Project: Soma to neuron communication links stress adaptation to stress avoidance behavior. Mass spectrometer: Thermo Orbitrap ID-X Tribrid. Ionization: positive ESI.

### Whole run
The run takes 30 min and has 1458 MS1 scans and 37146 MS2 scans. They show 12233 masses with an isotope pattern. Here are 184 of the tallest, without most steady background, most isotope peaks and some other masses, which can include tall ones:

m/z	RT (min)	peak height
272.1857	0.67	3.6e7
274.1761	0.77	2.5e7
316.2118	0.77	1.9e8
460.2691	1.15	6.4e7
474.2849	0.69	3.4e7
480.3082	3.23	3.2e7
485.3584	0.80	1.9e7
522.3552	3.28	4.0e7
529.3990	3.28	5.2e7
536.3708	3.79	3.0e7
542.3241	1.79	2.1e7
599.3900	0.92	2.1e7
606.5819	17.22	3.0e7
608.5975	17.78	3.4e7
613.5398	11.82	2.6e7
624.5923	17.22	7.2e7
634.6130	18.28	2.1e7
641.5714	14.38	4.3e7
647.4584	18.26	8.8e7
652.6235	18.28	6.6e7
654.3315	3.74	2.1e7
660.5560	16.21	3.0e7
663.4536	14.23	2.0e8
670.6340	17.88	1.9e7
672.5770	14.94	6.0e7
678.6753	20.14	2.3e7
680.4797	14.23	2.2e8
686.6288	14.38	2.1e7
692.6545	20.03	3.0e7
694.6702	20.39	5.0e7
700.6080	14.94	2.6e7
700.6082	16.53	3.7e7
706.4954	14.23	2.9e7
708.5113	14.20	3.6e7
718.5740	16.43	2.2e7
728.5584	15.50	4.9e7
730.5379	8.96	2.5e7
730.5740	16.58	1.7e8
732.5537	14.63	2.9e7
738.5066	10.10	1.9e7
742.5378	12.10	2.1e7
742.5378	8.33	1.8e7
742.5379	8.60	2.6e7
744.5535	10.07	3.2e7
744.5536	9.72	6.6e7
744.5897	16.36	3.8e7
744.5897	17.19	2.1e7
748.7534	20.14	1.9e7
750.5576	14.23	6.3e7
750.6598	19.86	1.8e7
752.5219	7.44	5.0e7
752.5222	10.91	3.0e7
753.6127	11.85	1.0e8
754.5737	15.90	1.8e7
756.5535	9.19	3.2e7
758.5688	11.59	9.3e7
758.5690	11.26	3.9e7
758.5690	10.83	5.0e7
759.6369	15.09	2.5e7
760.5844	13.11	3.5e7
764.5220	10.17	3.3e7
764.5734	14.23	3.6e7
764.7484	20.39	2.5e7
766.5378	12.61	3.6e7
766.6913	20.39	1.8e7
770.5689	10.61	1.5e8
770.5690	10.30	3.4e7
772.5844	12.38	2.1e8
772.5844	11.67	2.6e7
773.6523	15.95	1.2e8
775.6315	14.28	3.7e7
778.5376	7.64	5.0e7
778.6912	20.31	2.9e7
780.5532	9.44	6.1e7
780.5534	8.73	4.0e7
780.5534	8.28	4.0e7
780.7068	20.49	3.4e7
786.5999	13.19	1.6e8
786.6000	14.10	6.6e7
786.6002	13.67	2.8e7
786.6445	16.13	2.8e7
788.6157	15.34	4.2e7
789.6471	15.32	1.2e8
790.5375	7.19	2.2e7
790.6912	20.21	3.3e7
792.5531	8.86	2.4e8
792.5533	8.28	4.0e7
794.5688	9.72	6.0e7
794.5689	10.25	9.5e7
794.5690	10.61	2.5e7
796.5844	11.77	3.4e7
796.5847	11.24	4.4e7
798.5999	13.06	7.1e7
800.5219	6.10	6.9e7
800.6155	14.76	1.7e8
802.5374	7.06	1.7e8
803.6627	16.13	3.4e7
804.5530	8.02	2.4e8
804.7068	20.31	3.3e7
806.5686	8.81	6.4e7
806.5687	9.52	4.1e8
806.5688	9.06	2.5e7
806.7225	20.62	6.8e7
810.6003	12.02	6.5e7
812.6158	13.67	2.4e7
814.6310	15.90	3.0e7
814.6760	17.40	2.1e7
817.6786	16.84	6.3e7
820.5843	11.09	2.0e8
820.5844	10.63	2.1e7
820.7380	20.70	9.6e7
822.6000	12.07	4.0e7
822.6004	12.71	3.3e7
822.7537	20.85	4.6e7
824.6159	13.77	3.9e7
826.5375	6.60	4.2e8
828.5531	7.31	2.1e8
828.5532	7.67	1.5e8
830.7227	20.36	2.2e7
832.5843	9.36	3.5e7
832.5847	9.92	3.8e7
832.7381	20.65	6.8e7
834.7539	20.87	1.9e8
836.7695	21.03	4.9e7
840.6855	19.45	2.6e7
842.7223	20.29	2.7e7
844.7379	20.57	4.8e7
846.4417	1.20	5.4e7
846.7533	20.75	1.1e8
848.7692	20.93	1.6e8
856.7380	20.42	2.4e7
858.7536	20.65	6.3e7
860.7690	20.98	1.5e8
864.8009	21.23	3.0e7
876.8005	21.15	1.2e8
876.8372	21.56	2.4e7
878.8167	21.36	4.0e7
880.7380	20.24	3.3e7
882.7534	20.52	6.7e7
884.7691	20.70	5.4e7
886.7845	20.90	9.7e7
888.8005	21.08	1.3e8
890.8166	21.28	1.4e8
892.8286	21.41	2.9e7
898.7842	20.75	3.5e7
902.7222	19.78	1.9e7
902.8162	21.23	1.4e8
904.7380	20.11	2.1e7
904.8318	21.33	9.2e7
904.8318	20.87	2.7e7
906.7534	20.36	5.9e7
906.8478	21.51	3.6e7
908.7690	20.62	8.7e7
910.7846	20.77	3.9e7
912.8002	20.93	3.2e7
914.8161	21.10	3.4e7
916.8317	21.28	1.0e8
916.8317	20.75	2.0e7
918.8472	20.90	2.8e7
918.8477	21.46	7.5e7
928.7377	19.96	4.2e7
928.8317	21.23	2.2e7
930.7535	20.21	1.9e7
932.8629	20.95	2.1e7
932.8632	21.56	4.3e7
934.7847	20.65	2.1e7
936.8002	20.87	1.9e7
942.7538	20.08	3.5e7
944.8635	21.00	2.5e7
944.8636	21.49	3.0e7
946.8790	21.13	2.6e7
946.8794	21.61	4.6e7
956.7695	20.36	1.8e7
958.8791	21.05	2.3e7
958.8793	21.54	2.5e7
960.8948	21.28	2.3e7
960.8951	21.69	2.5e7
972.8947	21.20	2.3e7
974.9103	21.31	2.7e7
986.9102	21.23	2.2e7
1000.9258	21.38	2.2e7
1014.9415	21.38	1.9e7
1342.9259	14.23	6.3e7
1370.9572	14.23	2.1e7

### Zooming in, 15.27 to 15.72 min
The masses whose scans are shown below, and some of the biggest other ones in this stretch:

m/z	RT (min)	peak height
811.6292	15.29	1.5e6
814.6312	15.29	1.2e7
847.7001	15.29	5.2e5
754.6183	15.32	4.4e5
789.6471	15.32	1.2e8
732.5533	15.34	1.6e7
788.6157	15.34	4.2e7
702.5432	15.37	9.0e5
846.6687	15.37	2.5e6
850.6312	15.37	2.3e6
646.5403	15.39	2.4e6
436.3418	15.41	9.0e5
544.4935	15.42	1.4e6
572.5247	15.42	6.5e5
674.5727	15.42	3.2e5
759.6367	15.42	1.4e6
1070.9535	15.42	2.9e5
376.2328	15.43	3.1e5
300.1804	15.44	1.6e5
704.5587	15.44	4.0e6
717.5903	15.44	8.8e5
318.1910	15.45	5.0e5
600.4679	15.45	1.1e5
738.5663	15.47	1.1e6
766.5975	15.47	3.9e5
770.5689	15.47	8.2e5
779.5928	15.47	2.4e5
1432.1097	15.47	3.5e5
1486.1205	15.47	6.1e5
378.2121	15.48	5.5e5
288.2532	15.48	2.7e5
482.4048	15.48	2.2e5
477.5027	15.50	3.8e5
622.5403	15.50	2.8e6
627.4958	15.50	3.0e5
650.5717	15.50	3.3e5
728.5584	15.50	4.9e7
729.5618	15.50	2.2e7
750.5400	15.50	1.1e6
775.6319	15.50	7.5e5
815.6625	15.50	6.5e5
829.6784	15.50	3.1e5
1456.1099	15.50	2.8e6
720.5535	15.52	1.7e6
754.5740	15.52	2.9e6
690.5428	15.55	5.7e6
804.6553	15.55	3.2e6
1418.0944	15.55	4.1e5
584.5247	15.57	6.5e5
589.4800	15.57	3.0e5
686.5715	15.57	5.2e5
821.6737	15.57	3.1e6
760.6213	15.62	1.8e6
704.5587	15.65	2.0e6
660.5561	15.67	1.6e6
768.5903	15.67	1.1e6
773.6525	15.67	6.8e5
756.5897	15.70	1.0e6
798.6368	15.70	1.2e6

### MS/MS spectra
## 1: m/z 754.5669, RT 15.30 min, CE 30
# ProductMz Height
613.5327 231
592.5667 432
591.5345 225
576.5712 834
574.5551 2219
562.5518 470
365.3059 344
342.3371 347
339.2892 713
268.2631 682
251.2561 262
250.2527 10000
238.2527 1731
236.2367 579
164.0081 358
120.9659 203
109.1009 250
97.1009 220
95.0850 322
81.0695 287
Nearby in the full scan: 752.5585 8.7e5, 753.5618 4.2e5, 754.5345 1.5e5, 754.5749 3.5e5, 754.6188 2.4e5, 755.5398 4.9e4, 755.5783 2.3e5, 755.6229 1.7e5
Candidate ion formulas, none certain: C39H80NO12+, score 0.54. If C39H80NO12+: fragments: 574.5551 C38H72NO2+, 339.2892 C21H39O3+, 268.2631 C17H34NO+, 250.2527 C17H32N+, 238.2527 C16H32N+, 236.2367 C16H30N+. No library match.

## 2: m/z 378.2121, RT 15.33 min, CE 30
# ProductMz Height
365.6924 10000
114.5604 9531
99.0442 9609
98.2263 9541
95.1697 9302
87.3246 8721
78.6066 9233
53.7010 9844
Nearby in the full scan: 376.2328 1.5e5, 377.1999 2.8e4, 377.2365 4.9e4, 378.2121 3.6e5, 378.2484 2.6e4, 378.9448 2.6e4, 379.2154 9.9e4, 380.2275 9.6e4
Ion formula probably C17H32NO8+. This scan alone may not settle the call. Much of the strong signal is not assigned to this ion.

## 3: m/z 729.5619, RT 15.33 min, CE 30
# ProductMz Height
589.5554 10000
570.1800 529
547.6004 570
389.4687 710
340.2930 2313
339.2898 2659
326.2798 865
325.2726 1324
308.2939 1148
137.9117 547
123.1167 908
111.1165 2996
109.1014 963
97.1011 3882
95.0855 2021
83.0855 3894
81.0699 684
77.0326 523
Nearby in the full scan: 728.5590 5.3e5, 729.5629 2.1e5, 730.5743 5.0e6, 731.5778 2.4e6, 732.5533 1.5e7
[M+H]+ of PE O-36:3, C41H78NO7P. The selected precursor is its M+1 isotope peak. Confidence 0.90.

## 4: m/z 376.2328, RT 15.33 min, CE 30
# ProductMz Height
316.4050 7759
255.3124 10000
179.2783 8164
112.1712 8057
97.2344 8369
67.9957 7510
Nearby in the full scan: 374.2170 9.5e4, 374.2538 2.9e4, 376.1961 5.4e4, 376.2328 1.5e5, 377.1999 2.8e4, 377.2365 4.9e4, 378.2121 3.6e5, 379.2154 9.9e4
Ion formula probably C18H34NO7+. This scan alone may not settle the call. Much of the strong signal is not assigned to this ion.

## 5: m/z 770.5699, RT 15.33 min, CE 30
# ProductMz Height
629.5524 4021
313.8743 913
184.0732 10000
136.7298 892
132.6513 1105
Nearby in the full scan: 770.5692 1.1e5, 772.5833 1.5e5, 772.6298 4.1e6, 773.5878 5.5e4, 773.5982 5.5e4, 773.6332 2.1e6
Ion formula probably C43H81NO8P+. Confidence 0.85.
Peak formulas, by exact mass: 184.0732 C5H15NO4P+

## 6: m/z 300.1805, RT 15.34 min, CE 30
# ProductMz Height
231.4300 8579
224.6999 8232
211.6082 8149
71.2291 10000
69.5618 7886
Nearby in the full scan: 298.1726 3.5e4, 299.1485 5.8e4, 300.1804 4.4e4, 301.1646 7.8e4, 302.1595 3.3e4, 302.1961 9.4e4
Ion formula probably C15H26NO5+. This scan alone may not settle the call. Much of the strong signal is not assigned to this ion.

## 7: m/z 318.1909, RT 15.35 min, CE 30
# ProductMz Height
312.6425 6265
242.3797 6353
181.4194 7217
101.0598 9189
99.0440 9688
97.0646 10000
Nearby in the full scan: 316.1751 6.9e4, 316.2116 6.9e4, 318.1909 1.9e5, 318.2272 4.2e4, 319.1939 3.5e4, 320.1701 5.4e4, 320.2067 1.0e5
Ion formula probably C15H28NO6+. Confidence 0.87.
Peak formulas, by exact mass: 97.0646 C6H9O+; 99.0440 C5H7O2+; 101.0598 C5H9O2+

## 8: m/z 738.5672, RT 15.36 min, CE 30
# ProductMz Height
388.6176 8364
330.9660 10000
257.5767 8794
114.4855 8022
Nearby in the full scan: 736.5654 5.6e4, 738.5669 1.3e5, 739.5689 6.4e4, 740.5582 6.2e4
The ion is C46H76NO6+. This scan alone may not settle the call. Much of the strong signal is not assigned to this ion.

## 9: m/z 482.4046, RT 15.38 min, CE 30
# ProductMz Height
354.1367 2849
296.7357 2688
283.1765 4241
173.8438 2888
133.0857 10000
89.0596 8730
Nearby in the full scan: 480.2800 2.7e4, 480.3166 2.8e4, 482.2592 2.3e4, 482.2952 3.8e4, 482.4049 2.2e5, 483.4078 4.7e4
Likely formula C25H52O7 ([M+NH4]+, ion C25H56NO7+). This scan alone may not settle the call. Confidence 0.87.
Candidates for C25H52O7 [M+NH4]+, with the chance of each: CCCCCCCCCCCCCOCCOCCOCCOCCOCCOCCO, p=0.25; CCCCCCCCCCCC(C)OCCOCCOCCOCCOCCOCCO (in silico), p=0.05; other, p=0.70

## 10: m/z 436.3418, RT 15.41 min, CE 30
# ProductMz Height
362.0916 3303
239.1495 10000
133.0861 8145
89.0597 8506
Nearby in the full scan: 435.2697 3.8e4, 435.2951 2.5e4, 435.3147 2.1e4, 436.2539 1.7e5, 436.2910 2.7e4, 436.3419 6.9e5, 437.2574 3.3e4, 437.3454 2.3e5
Likely formula C26H42O4 ([M+NH4]+, ion C26H46NO4+). This scan alone may not settle the call. Confidence 0.87.
Candidates for C26H42O4 [M+NH4]+, with the chance of each: Dinonyl phthalate, CCCCCCCCCOC(=O)c1ccccc1C(=O)OCCCCCCCCC, p=0.10; Octyl decyl phthalate, CCCCCCCCCCOC(=O)c1ccccc1C(=O)OCCCCCCCC, p=0.05; 1-O-heptyl 2-O-undecyl benzene-1,2-dicarboxylate, CCCCCCCCCCCOC(=O)c1ccccc1C(=O)OCCCCCCC, p=0.03; bis(2-ethylheptyl) benzene-1,2-dicarboxylate, CCCCCC(CC)COC(=O)c1ccccc1C(=O)OCC(CC)CCCCC, p=0.03; other, p=0.79

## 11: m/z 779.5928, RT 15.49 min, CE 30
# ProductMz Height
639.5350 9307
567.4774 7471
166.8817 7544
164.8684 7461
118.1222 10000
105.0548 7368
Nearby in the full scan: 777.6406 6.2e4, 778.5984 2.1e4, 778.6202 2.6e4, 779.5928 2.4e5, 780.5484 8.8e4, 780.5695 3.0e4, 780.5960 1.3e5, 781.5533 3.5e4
Ion formula probably C48H79N2O6+. This ion alone may not settle the call. Confidence 0.55.
Peak formulas, by exact mass: 105.0548 C4H9O3+; 118.1222 C6H16NO+; 567.4774 C38H63O3+; 639.5350 C42H71O4+

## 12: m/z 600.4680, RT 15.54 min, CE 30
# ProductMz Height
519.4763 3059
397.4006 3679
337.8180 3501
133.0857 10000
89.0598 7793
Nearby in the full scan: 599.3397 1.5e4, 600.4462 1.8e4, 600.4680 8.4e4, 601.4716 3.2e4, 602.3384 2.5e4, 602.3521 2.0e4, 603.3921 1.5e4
[M+NH4]+ of C30H62O10; a weak lead is Polidocanol, CCCCCCCCCCCCOCCOCCOCCOCCOCCOCCOCCOCCOCCO or something close to it. Confidence 0.67.
Peak formulas, by exact mass: 89.0598 C4H9O2+; 133.0857 C6H13O3+
Candidates for C30H62O10 [M+NH4]+, with the chance of each: Polidocanol, CCCCCCCCCCCCOCCOCCOCCOCCOCCOCCOCCOCCOCCO, p=0.32; CCCCCCOCCOCCOCCOCCOCCOCCOCCOCCOCCOCCCCCC, p=0.07; CCCCCCCOCCOCCOCCOCCOCCOCCOCCOCCOCCOCCCCC, p=0.06; other, p=0.55

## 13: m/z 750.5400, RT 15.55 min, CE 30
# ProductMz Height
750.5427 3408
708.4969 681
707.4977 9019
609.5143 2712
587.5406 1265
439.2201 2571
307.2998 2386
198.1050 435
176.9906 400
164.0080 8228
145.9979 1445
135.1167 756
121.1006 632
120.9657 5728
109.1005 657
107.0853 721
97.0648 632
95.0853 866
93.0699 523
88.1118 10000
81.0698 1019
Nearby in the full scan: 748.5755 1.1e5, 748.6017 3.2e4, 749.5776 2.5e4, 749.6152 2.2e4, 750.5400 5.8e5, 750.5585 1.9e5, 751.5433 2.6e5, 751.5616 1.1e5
Likely formula C41H78NO7P ([M+Na]+, ion C41H78NNaO7P+). Confidence 0.81.
Peak formulas, by exact mass: 81.0698 C6H9+; 88.1118 C5H14N+; 93.0699 C7H9+; 95.0853 C7H11+; 97.0648 C6H9O+; 107.0853 C8H11+; 109.1005 C8H13+; 121.1006 C9H13+; 135.1167 C10H15+; 145.9979 C2H6NNaO3P+; 164.0080 C2H8NNaO4P+; 307.2998 C21H39O+; 439.2201 C21H37NaO6P+; 707.4977 C39H73NaO7P+; 750.5427 C41H78NNaO7P+ (precursor)

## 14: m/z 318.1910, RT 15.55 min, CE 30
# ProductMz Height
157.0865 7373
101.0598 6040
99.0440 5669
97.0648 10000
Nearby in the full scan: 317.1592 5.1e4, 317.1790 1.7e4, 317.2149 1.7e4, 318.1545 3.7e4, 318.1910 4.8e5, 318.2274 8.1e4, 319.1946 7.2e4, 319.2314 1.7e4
Ion formula probably C15H28NO6+. Confidence 0.64.
Peak formulas, by exact mass: 97.0648 C6H9O+; 99.0440 C5H7O2+; 101.0598 C5H9O2+; 157.0865 C8H13O3+

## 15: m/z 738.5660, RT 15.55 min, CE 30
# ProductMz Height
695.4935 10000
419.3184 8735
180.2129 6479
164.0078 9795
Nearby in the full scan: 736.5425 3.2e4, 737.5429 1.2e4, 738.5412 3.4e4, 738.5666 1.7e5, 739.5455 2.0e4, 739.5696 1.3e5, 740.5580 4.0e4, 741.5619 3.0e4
The ion is C46H76NO6+. This scan alone may not settle the call. Much of the strong signal is not assigned to this ion.

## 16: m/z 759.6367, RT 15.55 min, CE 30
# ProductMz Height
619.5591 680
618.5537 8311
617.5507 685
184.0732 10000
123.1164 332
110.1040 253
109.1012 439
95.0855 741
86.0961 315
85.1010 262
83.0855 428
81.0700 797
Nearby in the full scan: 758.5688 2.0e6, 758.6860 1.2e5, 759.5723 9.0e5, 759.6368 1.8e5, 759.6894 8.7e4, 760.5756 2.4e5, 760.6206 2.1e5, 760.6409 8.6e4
Likely the lipid SM 38:1;O2 (C43H87N2O6P, [M+H]+). Confidence 0.87. The spectrum may be mixed.
Peak formulas, by exact mass: 81.0700 C6H9+; 83.0855 C6H11+; 95.0855 C7H11+; 109.1012 C8H13+; 184.0732 C5H15NO4P+

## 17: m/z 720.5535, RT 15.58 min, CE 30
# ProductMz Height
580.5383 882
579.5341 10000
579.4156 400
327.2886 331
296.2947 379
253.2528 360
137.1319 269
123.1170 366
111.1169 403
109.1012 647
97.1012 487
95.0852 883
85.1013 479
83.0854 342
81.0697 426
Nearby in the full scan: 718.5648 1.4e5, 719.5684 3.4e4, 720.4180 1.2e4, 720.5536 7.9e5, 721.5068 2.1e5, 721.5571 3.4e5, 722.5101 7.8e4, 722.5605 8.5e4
[M+H]+ of PE 34:0, C39H78NO8P (rule-based lipid annotation).
Peak formulas, by exact mass: 81.0697 C6H9+; 85.1013 C6H13+; 95.0852 C7H11+; 97.1012 C7H13+; 109.1012 C8H13+; 111.1169 C8H15+; 579.5341 C37H71O4+

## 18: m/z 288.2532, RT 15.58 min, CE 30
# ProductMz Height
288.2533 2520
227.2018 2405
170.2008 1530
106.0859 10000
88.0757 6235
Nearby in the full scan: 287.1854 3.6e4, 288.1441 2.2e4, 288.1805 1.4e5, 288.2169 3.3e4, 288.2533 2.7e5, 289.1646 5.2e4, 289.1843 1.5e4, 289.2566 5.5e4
[M+H]+ of C16H33NO3: Lauryl diethanolamide, CCCCCCCCCCCC(=O)N(CCO)CCO, or an isomer much like it. Confidence 0.99. Class: Fatty Acyls.
Peak formulas, by exact mass: 88.0757 C4H10NO+; 106.0859 C4H12NO2+; 288.2533 C16H34NO3+ (precursor)
Candidates for C16H33NO3 [M+H]+, with the chance of each: Lauryl diethanolamide, CCCCCCCCCCCC(=O)N(CCO)CCO, p=0.16; other, p=0.84

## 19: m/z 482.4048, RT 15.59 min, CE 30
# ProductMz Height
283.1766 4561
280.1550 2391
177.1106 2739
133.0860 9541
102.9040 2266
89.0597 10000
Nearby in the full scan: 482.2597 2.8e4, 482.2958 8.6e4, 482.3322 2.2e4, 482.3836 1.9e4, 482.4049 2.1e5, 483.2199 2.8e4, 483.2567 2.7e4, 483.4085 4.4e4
Likely formula C25H52O7 ([M+NH4]+, ion C25H56NO7+). Confidence 0.92. Class: Organooxygen compounds. This scan alone may not settle the call.

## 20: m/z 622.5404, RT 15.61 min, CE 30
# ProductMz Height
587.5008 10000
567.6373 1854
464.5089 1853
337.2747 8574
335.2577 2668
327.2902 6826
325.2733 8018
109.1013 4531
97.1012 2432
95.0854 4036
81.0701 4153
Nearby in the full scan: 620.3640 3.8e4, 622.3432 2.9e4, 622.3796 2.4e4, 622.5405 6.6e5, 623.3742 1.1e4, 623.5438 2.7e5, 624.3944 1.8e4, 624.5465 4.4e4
diacylglycerol; DG 35:3; C38H68O5; [M+NH4]+.
Peak formulas, by exact mass: 81.0701 C6H9+; 95.0854 C7H11+; 97.1012 C7H13+; 109.1013 C8H13+; 325.2733 C20H37O3+; 335.2577 C21H35O3+; 587.5008 C38H67O4+

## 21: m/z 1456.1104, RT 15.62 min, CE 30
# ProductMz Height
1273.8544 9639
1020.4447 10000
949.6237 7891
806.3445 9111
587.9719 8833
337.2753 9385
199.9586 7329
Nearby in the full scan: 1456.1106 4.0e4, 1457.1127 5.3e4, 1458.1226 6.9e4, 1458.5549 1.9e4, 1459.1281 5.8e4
Ion formula probably C82H157N2O14P2+. This ion alone may not settle the call. Much of the strong signal is not assigned to this ion.

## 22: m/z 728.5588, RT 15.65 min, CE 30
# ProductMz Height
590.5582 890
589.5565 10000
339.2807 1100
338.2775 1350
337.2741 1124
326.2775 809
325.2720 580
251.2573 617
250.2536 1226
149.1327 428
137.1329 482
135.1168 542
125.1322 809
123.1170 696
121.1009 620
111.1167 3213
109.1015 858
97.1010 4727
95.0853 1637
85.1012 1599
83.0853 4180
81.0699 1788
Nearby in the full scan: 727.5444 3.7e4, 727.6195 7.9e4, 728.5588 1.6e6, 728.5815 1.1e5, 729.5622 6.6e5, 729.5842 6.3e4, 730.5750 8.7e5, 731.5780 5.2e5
Elutes with scan 13, and together they fit one molecule, C41H78NO7P, as [M+Na]+ there and [M+H]+ here. The ion is then C41H79NO7P+.
Peak formulas, by exact mass: 81.0699 C6H9+; 83.0853 C6H11+; 85.1012 C6H13+; 95.0853 C7H11+; 97.1010 C7H13+; 109.1015 C8H13+; 111.1167 C8H15+; 121.1009 C9H13+; 123.1170 C9H15+; 125.1322 C9H17+; 135.1168 C10H15+; 137.1329 C10H17+; 149.1327 C11H17+

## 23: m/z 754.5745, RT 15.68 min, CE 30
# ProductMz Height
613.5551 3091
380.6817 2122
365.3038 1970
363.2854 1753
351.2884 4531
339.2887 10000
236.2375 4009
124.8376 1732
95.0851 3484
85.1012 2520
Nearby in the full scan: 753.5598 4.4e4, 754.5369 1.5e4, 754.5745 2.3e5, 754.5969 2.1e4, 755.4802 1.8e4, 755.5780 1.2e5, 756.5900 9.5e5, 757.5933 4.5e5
Likely the lipid PE O-38:4 (C43H80NO7P, [M+H]+). Confidence 0.78.
Peak formulas, by exact mass: 85.1012 C6H13+; 95.0851 C7H11+; 236.2375 C16H30N+; 339.2887 C21H39O3+; 351.2884 C22H39O3+; 365.3038 C23H41O3+; 613.5551 C41H73O3+

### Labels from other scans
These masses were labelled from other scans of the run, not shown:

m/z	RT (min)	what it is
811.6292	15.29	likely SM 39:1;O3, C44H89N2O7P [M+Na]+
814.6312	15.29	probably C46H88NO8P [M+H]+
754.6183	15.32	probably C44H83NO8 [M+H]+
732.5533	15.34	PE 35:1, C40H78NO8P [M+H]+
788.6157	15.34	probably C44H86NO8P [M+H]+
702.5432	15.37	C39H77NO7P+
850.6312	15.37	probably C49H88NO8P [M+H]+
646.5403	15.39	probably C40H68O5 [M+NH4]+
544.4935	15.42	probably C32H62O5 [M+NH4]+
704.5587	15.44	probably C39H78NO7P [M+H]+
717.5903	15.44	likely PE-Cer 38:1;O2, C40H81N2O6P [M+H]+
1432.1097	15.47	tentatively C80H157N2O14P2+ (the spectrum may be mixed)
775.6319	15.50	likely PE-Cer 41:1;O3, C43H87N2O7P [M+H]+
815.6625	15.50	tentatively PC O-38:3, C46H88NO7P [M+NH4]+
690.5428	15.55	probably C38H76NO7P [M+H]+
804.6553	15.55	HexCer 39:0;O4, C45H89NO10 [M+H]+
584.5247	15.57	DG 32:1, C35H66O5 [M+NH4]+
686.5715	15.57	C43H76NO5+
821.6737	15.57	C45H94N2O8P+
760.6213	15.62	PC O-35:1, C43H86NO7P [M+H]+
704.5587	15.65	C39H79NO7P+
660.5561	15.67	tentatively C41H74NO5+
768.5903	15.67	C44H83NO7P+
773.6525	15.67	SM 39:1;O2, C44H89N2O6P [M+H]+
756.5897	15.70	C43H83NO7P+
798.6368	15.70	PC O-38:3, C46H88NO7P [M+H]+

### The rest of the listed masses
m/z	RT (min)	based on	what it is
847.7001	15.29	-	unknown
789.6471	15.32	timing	probably [M+H]+ of the molecule that gives 811.6292 (likely SM 39:1;O3)
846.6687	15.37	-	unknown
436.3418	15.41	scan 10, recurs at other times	probably C26H42O4 [M+NH4]+ (perhaps background, or a peak's tail)
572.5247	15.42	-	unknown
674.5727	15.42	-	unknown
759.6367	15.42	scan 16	likely SM 38:1;O2, C43H87N2O6P [M+H]+ (the spectrum may be mixed)
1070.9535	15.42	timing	probably [2M+NH4]+ of the molecule that gives 544.4935 (C32H62O5)
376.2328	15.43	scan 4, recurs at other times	tentatively C18H34NO7+ (the spectrum may be mixed) (perhaps background, or a peak's tail)
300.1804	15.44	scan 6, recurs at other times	tentatively C15H26NO5+ (the spectrum may be mixed) (perhaps background, or a peak's tail)
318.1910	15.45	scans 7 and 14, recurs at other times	tentatively C15H28NO6+ (perhaps background, or a peak's tail)
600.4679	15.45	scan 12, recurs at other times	tentatively Polidocanol or an isomer, C30H62O10 [M+NH4]+, usually a lab contaminant (perhaps background, or a peak's tail)
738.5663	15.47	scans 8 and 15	probably C46H76NO6+ (the spectrum may be mixed)
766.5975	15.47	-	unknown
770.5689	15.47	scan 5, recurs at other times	tentatively C43H81NO8P+ (perhaps background, or a peak's tail)
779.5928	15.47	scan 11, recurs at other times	tentatively C48H79N2O6+ (perhaps background, or a peak's tail)
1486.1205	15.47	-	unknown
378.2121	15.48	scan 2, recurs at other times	tentatively C17H32NO8+ (the spectrum may be mixed) (perhaps background, or a peak's tail)
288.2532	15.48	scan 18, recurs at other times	Lauryl diethanolamide or an isomer, C16H33NO3 [M+H]+, usually a lab contaminant (perhaps background, or a peak's tail)
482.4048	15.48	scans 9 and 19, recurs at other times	probably C25H52O7 [M+NH4]+ (perhaps background, or a peak's tail)
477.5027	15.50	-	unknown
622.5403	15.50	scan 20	DG 35:3, C38H68O5 [M+NH4]+
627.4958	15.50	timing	probably [M+Na]+ of the molecule that gives 622.5403 (DG 35:3)
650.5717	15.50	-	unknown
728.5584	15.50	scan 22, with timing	probably [M+H]+ of the molecule that gives 750.5400 (C41H78NO7P)
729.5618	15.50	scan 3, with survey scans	probably an isotope peak of 728.5584
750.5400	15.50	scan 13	probably C41H78NO7P [M+Na]+
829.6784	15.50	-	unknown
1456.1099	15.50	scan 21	tentatively C82H157N2O14P2+ (the spectrum may be mixed)
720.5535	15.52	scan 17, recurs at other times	PE 34:0, C39H78NO8P [M+H]+ (perhaps background, or a peak's tail)
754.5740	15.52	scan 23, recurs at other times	likely PE O-38:4, C43H80NO7P [M+H]+ (perhaps background, or a peak's tail)
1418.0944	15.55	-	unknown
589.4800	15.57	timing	probably [M+Na]+ of the molecule that gives 584.5247 (DG 32:1)

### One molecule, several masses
- At 15.29 min, 2 masses probably come from one molecule, likely SM 39:1;O3 (C44H89N2O7P): 811.6292 [M+Na]+ and 789.6471 [M+H]+.
- At 15.42 min, 2 masses probably come from one molecule, C32H62O5: 544.4935 [M+NH4]+ and 1070.9535 [2M+NH4]+.
- At 15.50 min, 2 masses probably come from one molecule, DG 35:3 (C38H68O5): 622.5403 [M+NH4]+ and 627.4958 [M+Na]+.
- At 15.50 min, 2 masses probably come from one molecule, C41H78NO7P: 750.5400 [M+Na]+ and 728.5584 [M+H]+.
- At 15.57 min, 2 masses probably come from one molecule, DG 32:1 (C35H66O5): 584.5247 [M+NH4]+ and 589.4800 [M+Na]+.